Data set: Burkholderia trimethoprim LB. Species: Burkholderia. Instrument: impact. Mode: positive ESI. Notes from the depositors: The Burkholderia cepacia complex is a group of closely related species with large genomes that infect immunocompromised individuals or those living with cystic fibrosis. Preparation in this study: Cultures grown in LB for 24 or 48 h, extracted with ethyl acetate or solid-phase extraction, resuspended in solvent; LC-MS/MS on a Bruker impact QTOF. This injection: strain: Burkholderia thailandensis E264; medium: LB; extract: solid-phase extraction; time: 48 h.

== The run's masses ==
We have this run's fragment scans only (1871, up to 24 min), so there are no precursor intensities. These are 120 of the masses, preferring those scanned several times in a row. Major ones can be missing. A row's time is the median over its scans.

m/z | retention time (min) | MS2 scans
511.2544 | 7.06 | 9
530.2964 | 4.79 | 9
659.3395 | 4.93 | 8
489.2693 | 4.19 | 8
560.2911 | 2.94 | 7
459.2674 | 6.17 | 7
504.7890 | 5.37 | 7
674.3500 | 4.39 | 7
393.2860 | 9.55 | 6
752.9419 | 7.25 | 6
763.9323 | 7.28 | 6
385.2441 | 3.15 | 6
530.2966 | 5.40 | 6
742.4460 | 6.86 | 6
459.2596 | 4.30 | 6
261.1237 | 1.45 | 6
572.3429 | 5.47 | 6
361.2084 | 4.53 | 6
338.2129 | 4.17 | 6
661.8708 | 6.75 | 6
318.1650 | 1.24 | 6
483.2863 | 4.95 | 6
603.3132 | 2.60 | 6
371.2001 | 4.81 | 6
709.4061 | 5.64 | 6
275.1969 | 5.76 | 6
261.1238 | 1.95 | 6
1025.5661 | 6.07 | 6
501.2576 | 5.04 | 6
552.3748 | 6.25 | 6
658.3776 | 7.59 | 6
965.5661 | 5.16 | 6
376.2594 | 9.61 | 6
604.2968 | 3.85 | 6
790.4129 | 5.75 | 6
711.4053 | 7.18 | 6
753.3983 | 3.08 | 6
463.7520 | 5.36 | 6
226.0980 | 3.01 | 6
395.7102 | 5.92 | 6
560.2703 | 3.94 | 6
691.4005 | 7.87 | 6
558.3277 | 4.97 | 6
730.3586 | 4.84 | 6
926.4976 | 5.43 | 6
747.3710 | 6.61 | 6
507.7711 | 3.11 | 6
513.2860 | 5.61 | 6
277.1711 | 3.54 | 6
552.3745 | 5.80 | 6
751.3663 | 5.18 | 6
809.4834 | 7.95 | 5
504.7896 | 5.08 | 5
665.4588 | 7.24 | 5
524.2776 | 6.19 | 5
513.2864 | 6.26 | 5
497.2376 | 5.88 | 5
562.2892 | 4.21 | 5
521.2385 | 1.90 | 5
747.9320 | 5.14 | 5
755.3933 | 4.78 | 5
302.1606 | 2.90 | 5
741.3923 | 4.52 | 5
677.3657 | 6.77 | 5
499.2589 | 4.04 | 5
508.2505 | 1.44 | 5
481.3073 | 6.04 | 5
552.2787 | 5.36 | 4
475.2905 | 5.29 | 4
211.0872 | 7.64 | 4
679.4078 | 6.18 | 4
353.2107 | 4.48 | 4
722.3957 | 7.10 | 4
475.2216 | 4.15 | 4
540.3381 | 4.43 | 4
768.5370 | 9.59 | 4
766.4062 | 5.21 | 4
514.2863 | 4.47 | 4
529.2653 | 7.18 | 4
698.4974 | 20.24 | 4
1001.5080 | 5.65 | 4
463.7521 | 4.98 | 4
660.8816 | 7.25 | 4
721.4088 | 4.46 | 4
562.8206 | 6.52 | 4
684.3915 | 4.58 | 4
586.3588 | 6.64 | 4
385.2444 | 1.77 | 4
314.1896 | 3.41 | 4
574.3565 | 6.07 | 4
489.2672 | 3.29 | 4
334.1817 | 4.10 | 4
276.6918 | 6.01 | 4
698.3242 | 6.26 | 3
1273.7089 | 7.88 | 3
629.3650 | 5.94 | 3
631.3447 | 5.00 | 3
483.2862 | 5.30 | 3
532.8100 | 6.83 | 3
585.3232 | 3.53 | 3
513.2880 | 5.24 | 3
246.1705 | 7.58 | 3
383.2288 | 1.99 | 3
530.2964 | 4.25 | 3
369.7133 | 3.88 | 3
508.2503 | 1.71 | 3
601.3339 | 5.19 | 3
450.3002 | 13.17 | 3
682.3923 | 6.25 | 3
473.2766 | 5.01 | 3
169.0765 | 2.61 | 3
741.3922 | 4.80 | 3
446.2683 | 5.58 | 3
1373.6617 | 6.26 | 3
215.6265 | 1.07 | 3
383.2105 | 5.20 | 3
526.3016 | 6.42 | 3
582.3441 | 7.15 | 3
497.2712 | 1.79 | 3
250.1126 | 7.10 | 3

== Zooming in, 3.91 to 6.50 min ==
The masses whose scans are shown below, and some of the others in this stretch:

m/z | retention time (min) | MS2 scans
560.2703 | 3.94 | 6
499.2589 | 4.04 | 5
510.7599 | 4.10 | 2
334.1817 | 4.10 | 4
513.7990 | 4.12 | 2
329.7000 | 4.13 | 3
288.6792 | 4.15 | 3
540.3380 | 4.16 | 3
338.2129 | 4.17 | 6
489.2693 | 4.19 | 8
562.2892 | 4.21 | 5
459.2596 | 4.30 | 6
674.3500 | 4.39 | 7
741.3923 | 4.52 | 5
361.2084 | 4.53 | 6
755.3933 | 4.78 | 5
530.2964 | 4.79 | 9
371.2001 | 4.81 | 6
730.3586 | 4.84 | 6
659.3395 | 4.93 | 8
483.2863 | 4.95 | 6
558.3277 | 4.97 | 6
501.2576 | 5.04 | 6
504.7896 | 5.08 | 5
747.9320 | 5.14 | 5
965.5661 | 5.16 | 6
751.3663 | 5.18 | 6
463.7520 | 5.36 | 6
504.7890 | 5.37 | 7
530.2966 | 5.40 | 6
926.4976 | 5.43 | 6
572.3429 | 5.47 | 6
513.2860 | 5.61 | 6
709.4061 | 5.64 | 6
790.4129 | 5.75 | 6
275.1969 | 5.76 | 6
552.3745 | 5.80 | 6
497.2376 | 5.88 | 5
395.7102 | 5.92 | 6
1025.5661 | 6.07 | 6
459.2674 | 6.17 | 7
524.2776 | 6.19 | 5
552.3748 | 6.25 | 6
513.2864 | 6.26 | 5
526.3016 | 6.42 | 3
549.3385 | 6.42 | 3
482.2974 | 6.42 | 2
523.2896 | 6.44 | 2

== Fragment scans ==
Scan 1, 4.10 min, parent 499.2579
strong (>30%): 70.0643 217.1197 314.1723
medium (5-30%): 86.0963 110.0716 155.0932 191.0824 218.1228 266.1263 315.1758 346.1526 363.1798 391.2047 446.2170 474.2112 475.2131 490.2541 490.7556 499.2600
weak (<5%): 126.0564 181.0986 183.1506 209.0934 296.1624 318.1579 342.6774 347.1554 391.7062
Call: Small ions: 155.0932 C6H11N4O+, 110.0716 C5H8N3+, 86.0963 C5H12N+. No confident formula. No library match.

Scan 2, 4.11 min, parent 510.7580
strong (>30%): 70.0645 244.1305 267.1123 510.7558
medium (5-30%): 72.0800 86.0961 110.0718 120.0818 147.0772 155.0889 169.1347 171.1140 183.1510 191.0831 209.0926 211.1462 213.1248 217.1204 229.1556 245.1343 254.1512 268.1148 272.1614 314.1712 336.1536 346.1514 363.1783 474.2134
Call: Small ions: 169.1347 C9H17N2O+, 86.0961 C5H12N+, 70.0645 C4H8N+. No confident formula. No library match.

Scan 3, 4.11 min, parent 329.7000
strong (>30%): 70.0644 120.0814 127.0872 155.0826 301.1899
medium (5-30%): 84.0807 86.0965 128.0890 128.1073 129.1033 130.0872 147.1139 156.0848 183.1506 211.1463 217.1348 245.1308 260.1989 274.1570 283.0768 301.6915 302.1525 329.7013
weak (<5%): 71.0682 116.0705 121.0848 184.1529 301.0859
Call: Small ions: 129.1033 C6H13N2O+, 127.0872 C6H11N2O+, 86.0965 C5H12N+, 84.0807 C5H10N+. No confident formula. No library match.

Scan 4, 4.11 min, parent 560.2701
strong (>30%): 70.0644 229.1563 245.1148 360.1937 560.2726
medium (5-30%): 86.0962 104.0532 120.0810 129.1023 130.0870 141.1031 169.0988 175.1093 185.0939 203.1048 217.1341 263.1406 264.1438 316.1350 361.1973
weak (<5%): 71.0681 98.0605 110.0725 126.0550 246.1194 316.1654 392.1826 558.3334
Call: [M+H]+ of C27H37N5O8; probably CC(N)C(=O)N1CCCC1C(=O)NC(Cc1ccccc1)C(=O)N1CCCC1C(=O)NC(CCC(=O)O)C(=O)O or a near isomer.
Peak formulas, by exact mass: 70.0644 C4H8N+; 86.0962 C5H12N+; 98.0605 C5H8NO+; 126.0550 C6H8NO2+; 129.1023 C6H13N2O+; 130.0870 C6H12NO2+; 141.1031 C7H13N2O+; 217.1341 C13H17N2O+; 245.1148 C10H17N2O5+; 263.1406 C14H19N2O3+; 316.1654 C17H22N3O3+; 360.1937 C19H26N3O4+; 392.1826 C19H26N3O6+; 560.2726 C27H38N5O8+ (precursor)

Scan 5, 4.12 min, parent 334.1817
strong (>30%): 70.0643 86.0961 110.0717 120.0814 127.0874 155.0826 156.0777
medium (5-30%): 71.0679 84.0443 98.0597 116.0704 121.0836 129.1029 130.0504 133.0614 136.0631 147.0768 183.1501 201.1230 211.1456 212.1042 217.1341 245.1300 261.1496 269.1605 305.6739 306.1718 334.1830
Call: Small ions: 147.0768 C5H11N2O3+, 130.0504 C5H8NO3+, 129.1029 C6H13N2O+, 127.0874 C6H11N2O+, 116.0704 C5H10NO2+, 86.0961 C5H12N+, 84.0443 C4H6NO+. No confident formula. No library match.

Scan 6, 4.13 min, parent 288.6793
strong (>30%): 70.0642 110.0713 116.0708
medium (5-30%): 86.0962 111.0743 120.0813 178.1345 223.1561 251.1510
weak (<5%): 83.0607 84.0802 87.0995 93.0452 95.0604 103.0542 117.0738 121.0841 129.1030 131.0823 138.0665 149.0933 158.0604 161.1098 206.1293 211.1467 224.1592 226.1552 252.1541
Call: Small ions: 86.0962 C5H12N+. No confident formula. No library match.

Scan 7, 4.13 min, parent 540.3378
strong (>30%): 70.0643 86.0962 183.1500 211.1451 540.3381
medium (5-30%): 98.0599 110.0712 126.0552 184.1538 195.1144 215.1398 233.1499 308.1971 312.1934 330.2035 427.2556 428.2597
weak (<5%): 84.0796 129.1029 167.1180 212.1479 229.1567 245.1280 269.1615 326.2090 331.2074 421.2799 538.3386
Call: [M+H]+ of C26H45N5O7; a weak lead is CCC(C)C(N)C(=O)N1CCCC1C(=O)N1CCCC1C(=O)NC(CC(C)C)C(=O)NC(C(=O)O)C(C)O or something close to it.
Peak formulas, by exact mass: 86.0962 C5H12N+; 98.0599 C5H8NO+; 110.0712 C5H8N3+; 126.0552 C6H8NO2+; 129.1029 C6H13N2O+; 167.1180 C9H15N2O+; 195.1144 C10H15N2O2+; 211.1451 C11H19N2O2+; 215.1398 C10H19N2O3+; 233.1499 C10H21N2O4+; 308.1971 C16H26N3O3+; 312.1934 C15H26N3O4+; 326.2090 C16H28N3O4+; 330.2035 C15H28N3O5+; 427.2556 C20H35N4O6+; 540.3381 C26H46N5O7+ (precursor)
Possible structures for C26H45N5O7 [M+H]+ (probability): 28% CCC(C)C(N)C(=O)N1CCCC1C(=O)N1CCCC1C(=O)NC(CC(C)C)C(=O)NC(C(=O)O)C(C)O; 3% CCC(C)C(N)C(=O)N1CCCC1C(=O)N1CCCC1C(=O)NC(C(=O)NC(C(=O)O)C(C)O)C(C)CC (in silico); 3% CC(C)CC(N)C(=O)N1CCCC1C(=O)N1CCCC1C(=O)NC(CC(C)C)C(=O)NC(C(=O)O)C(C)O (in silico); 66% not listed

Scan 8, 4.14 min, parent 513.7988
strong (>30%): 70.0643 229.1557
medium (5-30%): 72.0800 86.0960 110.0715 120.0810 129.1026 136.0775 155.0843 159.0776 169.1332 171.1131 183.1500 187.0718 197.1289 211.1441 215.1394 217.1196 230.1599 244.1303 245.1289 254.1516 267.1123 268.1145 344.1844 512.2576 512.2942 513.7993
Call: Small ions: 110.0715 C5H8N3+, 86.0960 C5H12N+. No confident formula. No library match.

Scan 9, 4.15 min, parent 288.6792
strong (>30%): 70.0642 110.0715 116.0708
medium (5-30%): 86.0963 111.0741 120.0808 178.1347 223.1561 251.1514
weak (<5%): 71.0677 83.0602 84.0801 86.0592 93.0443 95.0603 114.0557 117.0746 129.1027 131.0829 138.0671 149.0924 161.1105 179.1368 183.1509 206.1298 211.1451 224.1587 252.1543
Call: Small ions: 86.0963 C5H12N+. No confident formula. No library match.

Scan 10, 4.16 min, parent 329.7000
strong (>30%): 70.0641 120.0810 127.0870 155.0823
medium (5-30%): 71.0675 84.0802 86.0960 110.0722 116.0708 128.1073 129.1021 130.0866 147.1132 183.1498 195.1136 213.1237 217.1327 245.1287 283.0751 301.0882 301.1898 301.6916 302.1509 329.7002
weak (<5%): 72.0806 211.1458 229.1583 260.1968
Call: Small ions: 127.0870 C6H11N2O+, 116.0708 C5H10NO2+, 86.0960 C5H12N+, 84.0802 C5H10N+. No confident formula. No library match.

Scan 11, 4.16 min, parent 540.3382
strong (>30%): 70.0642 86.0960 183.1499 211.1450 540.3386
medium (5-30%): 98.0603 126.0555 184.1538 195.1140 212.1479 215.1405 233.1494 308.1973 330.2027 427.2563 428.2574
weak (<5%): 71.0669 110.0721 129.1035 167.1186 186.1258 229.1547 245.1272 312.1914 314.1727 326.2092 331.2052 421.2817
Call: [M+H]+ of C26H45N5O7; a weak lead is CCC(C)C(N)C(=O)N1CCCC1C(=O)N1CCCC1C(=O)NC(CC(C)C)C(=O)NC(C(=O)O)C(C)O or something close to it. Likely class: Polypeptides.
Peak formulas, by exact mass: 86.0960 C5H12N+; 98.0603 C5H8NO+; 110.0721 C5H8N3+; 126.0555 C6H8NO2+; 129.1035 C6H13N2O+; 167.1186 C9H15N2O+; 195.1140 C10H15N2O2+; 211.1450 C11H19N2O2+; 215.1405 C10H19N2O3+; 233.1494 C10H21N2O4+; 308.1973 C16H26N3O3+; 312.1914 C15H26N3O4+; 326.2092 C16H28N3O4+; 330.2027 C15H28N3O5+; 421.2817 C22H37N4O4+; 427.2563 C20H35N4O6+; 540.3386 C26H46N5O7+ (precursor)
Possible structures for C26H45N5O7 [M+H]+ (probability): 28% CCC(C)C(N)C(=O)N1CCCC1C(=O)N1CCCC1C(=O)NC(CC(C)C)C(=O)NC(C(=O)O)C(C)O; 3% CCC(C)C(N)C(=O)N1CCCC1C(=O)N1CCCC1C(=O)NC(C(=O)NC(C(=O)O)C(C)O)C(C)CC (in silico); 3% CC(C)CC(N)C(=O)N1CCCC1C(=O)N1CCCC1C(=O)NC(CC(C)C)C(=O)NC(C(=O)O)C(C)O (in silico); 66% not listed

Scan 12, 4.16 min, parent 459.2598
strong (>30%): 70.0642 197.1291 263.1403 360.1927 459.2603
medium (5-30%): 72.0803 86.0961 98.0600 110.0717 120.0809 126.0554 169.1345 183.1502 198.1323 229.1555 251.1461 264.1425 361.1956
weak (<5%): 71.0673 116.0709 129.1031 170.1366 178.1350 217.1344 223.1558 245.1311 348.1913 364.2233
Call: C24H35N4O5+; most likely C24H34N4O5 as [M+H]+. No structure assigned. Likely class: Polypeptides.
Peak formulas, by exact mass: 72.0803 C4H10N+; 86.0961 C5H12N+; 98.0600 C5H8NO+; 110.0717 C5H8N3+; 116.0709 C5H10NO2+; 126.0554 C6H8NO2+; 169.1345 C9H17N2O+; 197.1291 C10H17N2O2+; 263.1403 C14H19N2O3+; 360.1927 C19H26N3O4+ loss of C5H9NO; 364.2233 C19H30N3O4+ loss of C5H5NO; 459.2603 C24H35N4O5+ (precursor)
Possible structures for C24H34N4O5 [M+H]+ (probability): 22% CC(C)C(N)C(=O)N1CCCC1C(=O)N1CCCC1C(=O)NC(Cc1ccccc1)C(=O)O (in silico); 78% not listed

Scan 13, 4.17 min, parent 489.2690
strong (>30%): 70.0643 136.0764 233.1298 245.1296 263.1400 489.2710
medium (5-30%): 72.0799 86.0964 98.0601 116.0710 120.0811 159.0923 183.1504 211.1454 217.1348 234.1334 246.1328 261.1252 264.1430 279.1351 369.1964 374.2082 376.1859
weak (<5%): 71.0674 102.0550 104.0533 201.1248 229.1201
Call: Tentative composition C25H37N4O6+.
Peak formulas, by exact mass: 86.0964 C5H12N+; 98.0601 C5H8NO+; 102.0550 C4H8NO2+; 116.0710 C5H10NO2+; 136.0764 C8H10NO+; 159.0923 C10H11N2+; 201.1248 C9H17N2O3+; 211.1454 C11H19N2O2+; 217.1348 C13H17N2O+; 229.1201 C10H17N2O4+; 233.1298 C13H17N2O2+; 245.1296 C14H17N2O2+; 261.1252 C14H17N2O3+; 263.1400 C14H19N2O3+; 279.1351 C14H19N2O4+; 369.1964 C22H27NO4+•; 374.2082 C20H28N3O4+; 376.1859 C19H26N3O5+; 489.2710 C25H37N4O6+ (precursor)

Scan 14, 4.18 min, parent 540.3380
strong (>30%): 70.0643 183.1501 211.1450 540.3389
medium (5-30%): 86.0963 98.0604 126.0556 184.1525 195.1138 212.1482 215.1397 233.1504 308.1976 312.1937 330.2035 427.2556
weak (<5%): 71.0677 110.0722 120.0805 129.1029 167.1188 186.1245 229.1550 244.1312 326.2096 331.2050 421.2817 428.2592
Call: Ion formula C26H46N5O7+; adduct and structure open. Likely class: Polypeptides.
Peak formulas, by exact mass: 86.0963 C5H12N+; 98.0604 C5H8NO+; 110.0722 C5H8N3+; 126.0556 C6H8NO2+; 129.1029 C6H13N2O+; 167.1188 C9H15N2O+; 186.1245 C8H16N3O2+; 195.1138 C10H15N2O2+; 211.1450 C11H19N2O2+; 215.1397 C10H19N2O3+; 233.1504 C10H21N2O4+; 308.1976 C16H26N3O3+; 312.1937 C15H26N3O4+; 330.2035 C15H28N3O5+; 421.2817 C22H37N4O4+; 427.2556 C20H35N4O6+; 540.3389 C26H46N5O7+ (precursor)

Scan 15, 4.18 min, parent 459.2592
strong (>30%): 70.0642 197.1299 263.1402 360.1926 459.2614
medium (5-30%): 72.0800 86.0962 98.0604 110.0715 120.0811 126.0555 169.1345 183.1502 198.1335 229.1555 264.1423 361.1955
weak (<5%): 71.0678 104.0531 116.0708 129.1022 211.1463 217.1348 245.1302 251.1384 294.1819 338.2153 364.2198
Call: C24H35N4O5+; most likely C24H34N4O5 as [M+H]+. No structure assigned. Likely class: Polypeptides.
Peak formulas, by exact mass: 86.0962 C5H12N+; 98.0604 C5H8NO+; 110.0715 C5H8N3+; 116.0708 C5H10NO2+; 126.0555 C6H8NO2+; 169.1345 C9H17N2O+; 197.1299 C10H17N2O2+; 245.1302 C14H17N2O2+; 251.1384 C13H19N2O3+; 263.1402 C14H19N2O3+; 360.1926 C19H26N3O4+ loss of C5H9NO; 459.2614 C24H35N4O5+ (precursor)
Possible structures for C24H34N4O5 [M+H]+ (probability): 22% CC(C)C(N)C(=O)N1CCCC1C(=O)N1CCCC1C(=O)NC(Cc1ccccc1)C(=O)O (in silico); 78% not listed

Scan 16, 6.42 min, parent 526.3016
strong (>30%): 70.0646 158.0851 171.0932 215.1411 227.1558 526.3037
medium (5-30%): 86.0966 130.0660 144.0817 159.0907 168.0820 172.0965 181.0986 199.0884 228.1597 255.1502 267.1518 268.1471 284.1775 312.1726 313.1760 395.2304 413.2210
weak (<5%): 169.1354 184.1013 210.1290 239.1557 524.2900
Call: Tentative composition C28H40N5O5+.
Peak formulas, by exact mass: 70.0646 C4H8N+; 86.0966 C5H12N+; 130.0660 C9H8N+; 144.0817 C10H10N+; 158.0851 C10H10N2+•; 168.0820 C12H10N+; 171.0932 C11H11N2+; 181.0986 C9H13N2O2+; 210.1290 C15H16N+; 227.1558 C15H19N2+; 239.1557 C16H19N2+; 255.1502 C16H19N2O+; 268.1471 C18H20O2+•; 284.1775 C17H22N3O+; 312.1726 C18H22N3O2+; 395.2304 C19H31N4O5+; 526.3037 C28H40N5O5+ (precursor)
Possible structures for C28H39N5O5 [M+H]+ (probability): 11% CC(C)CC1NC(C(=O)NCC(=O)N2CCCC2C(=O)NC(C(=O)O)C(C)C)Cc2c[nH]c3cccc1c23 (in silico); 89% not listed

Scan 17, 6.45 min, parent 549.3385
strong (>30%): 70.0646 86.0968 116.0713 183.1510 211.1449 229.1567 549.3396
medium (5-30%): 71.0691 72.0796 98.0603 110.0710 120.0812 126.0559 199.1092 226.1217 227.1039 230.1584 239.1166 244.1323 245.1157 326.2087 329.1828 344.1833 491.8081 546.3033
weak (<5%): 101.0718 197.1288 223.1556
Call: Small ions: 126.0559 C6H8NO2+, 116.0713 C5H10NO2+, 110.0710 C5H8N3+, 98.0603 C5H8NO+, 86.0968 C5H12N+, 70.0646 C4H8N+. No confident formula. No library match.

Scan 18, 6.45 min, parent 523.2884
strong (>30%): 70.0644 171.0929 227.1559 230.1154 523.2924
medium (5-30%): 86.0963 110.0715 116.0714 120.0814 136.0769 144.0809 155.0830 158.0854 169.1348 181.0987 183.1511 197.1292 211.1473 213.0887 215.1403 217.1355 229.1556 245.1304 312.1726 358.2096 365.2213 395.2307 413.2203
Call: Tentative composition C24H39N6O7+. This spectrum alone may not be enough to confirm it.
Peak formulas, by exact mass: 70.0644 C4H8N+; 86.0963 C5H12N+; 110.0715 C5H8N3+; 116.0714 C5H10NO2+; 136.0769 C8H10NO+; 144.0809 C10H10N+; 169.1348 C9H17N2O+; 171.0929 C11H11N2+; 197.1292 C10H17N2O2+; 215.1403 C10H19N2O3+; 227.1559 C15H19N2+; 245.1304 C14H17N2O2+; 312.1726 C18H22N3O2+; 358.2096 C15H28N5O5+; 395.2307 C19H31N4O5+; 413.2203 C22H29N4O4+; 523.2924 C24H39N6O7+ (precursor)

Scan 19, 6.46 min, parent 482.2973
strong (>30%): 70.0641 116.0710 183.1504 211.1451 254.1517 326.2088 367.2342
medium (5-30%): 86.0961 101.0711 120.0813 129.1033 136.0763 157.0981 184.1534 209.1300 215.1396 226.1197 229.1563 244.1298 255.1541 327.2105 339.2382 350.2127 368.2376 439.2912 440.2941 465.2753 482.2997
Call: C23H40N5O6+; most likely C23H39N5O6 as [M+H]+. No structure assigned. Likely class: Polypeptides.
Peak formulas, by exact mass: 86.0961 C5H12N+; 101.0711 C4H9N2O+; 116.0710 C5H10NO2+; 129.1033 C6H13N2O+; 136.0763 C8H10NO+; 157.0981 C7H13N2O2+; 209.1300 C11H17N2O2+; 211.1451 C11H19N2O2+; 215.1396 C10H19N2O3+; 226.1197 C10H16N3O3+; 244.1298 C10H18N3O4+; 326.2088 C16H28N3O4+; 367.2342 C18H31N4O4+; 439.2912 C22H39N4O5+ loss of HNCO; 482.2997 C23H40N5O6+ (precursor)

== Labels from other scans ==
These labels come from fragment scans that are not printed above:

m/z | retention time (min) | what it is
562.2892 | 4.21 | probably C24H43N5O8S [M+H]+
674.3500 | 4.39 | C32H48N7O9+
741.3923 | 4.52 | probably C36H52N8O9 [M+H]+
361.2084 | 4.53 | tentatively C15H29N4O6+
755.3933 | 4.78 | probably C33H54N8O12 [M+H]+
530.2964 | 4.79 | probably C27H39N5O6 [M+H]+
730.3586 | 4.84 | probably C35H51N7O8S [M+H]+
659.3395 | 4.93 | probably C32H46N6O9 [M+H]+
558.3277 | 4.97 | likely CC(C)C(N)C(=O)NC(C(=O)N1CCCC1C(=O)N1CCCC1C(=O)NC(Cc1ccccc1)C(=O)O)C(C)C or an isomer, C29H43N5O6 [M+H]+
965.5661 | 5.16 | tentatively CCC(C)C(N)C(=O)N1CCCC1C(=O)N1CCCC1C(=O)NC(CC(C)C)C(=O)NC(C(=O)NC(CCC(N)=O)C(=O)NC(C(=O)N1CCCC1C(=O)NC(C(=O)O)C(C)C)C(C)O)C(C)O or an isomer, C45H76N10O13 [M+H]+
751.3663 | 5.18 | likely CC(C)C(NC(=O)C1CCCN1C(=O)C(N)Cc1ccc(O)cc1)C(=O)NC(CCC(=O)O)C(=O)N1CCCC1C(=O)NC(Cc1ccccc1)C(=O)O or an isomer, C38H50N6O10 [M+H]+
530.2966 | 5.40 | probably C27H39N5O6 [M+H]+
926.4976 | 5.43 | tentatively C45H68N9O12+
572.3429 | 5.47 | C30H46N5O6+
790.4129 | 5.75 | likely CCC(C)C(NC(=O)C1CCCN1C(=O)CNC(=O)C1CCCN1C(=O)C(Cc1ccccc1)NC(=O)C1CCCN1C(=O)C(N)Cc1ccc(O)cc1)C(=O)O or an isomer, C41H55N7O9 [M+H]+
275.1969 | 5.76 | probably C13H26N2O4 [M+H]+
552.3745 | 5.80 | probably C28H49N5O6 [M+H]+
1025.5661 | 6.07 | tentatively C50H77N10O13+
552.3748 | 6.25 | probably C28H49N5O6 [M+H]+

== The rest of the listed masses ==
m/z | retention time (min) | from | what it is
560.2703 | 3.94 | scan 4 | likely CC(N)C(=O)N1CCCC1C(=O)NC(Cc1ccccc1)C(=O)N1CCCC1C(=O)NC(CCC(=O)O)C(=O)O or an isomer, C27H37N5O8 [M+H]+
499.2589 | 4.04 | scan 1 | unassigned
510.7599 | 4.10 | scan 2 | unassigned
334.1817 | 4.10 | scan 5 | unassigned
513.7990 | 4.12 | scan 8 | unassigned
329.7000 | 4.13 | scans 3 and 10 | unassigned
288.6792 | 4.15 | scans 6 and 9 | unassigned
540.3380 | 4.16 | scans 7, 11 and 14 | tentatively CCC(C)C(N)C(=O)N1CCCC1C(=O)N1CCCC1C(=O)NC(CC(C)C)C(=O)NC(C(=O)O)C(C)O or an isomer, C26H45N5O7 [M+H]+
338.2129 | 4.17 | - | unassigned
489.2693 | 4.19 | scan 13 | tentatively C25H37N4O6+
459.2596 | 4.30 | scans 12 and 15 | probably C24H34N4O5 [M+H]+
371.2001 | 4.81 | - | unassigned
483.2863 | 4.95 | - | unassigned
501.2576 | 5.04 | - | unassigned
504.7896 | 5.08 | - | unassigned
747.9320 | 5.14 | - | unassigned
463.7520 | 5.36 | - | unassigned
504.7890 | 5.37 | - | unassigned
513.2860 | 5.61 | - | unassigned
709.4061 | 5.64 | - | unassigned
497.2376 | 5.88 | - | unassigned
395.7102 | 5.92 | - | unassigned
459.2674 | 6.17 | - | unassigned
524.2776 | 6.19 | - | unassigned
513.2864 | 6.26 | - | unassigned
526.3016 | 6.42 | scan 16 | tentatively C28H40N5O5+
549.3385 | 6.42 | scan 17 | unassigned
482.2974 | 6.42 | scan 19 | probably C23H39N5O6 [M+H]+
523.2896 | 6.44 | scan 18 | tentatively C24H39N6O7+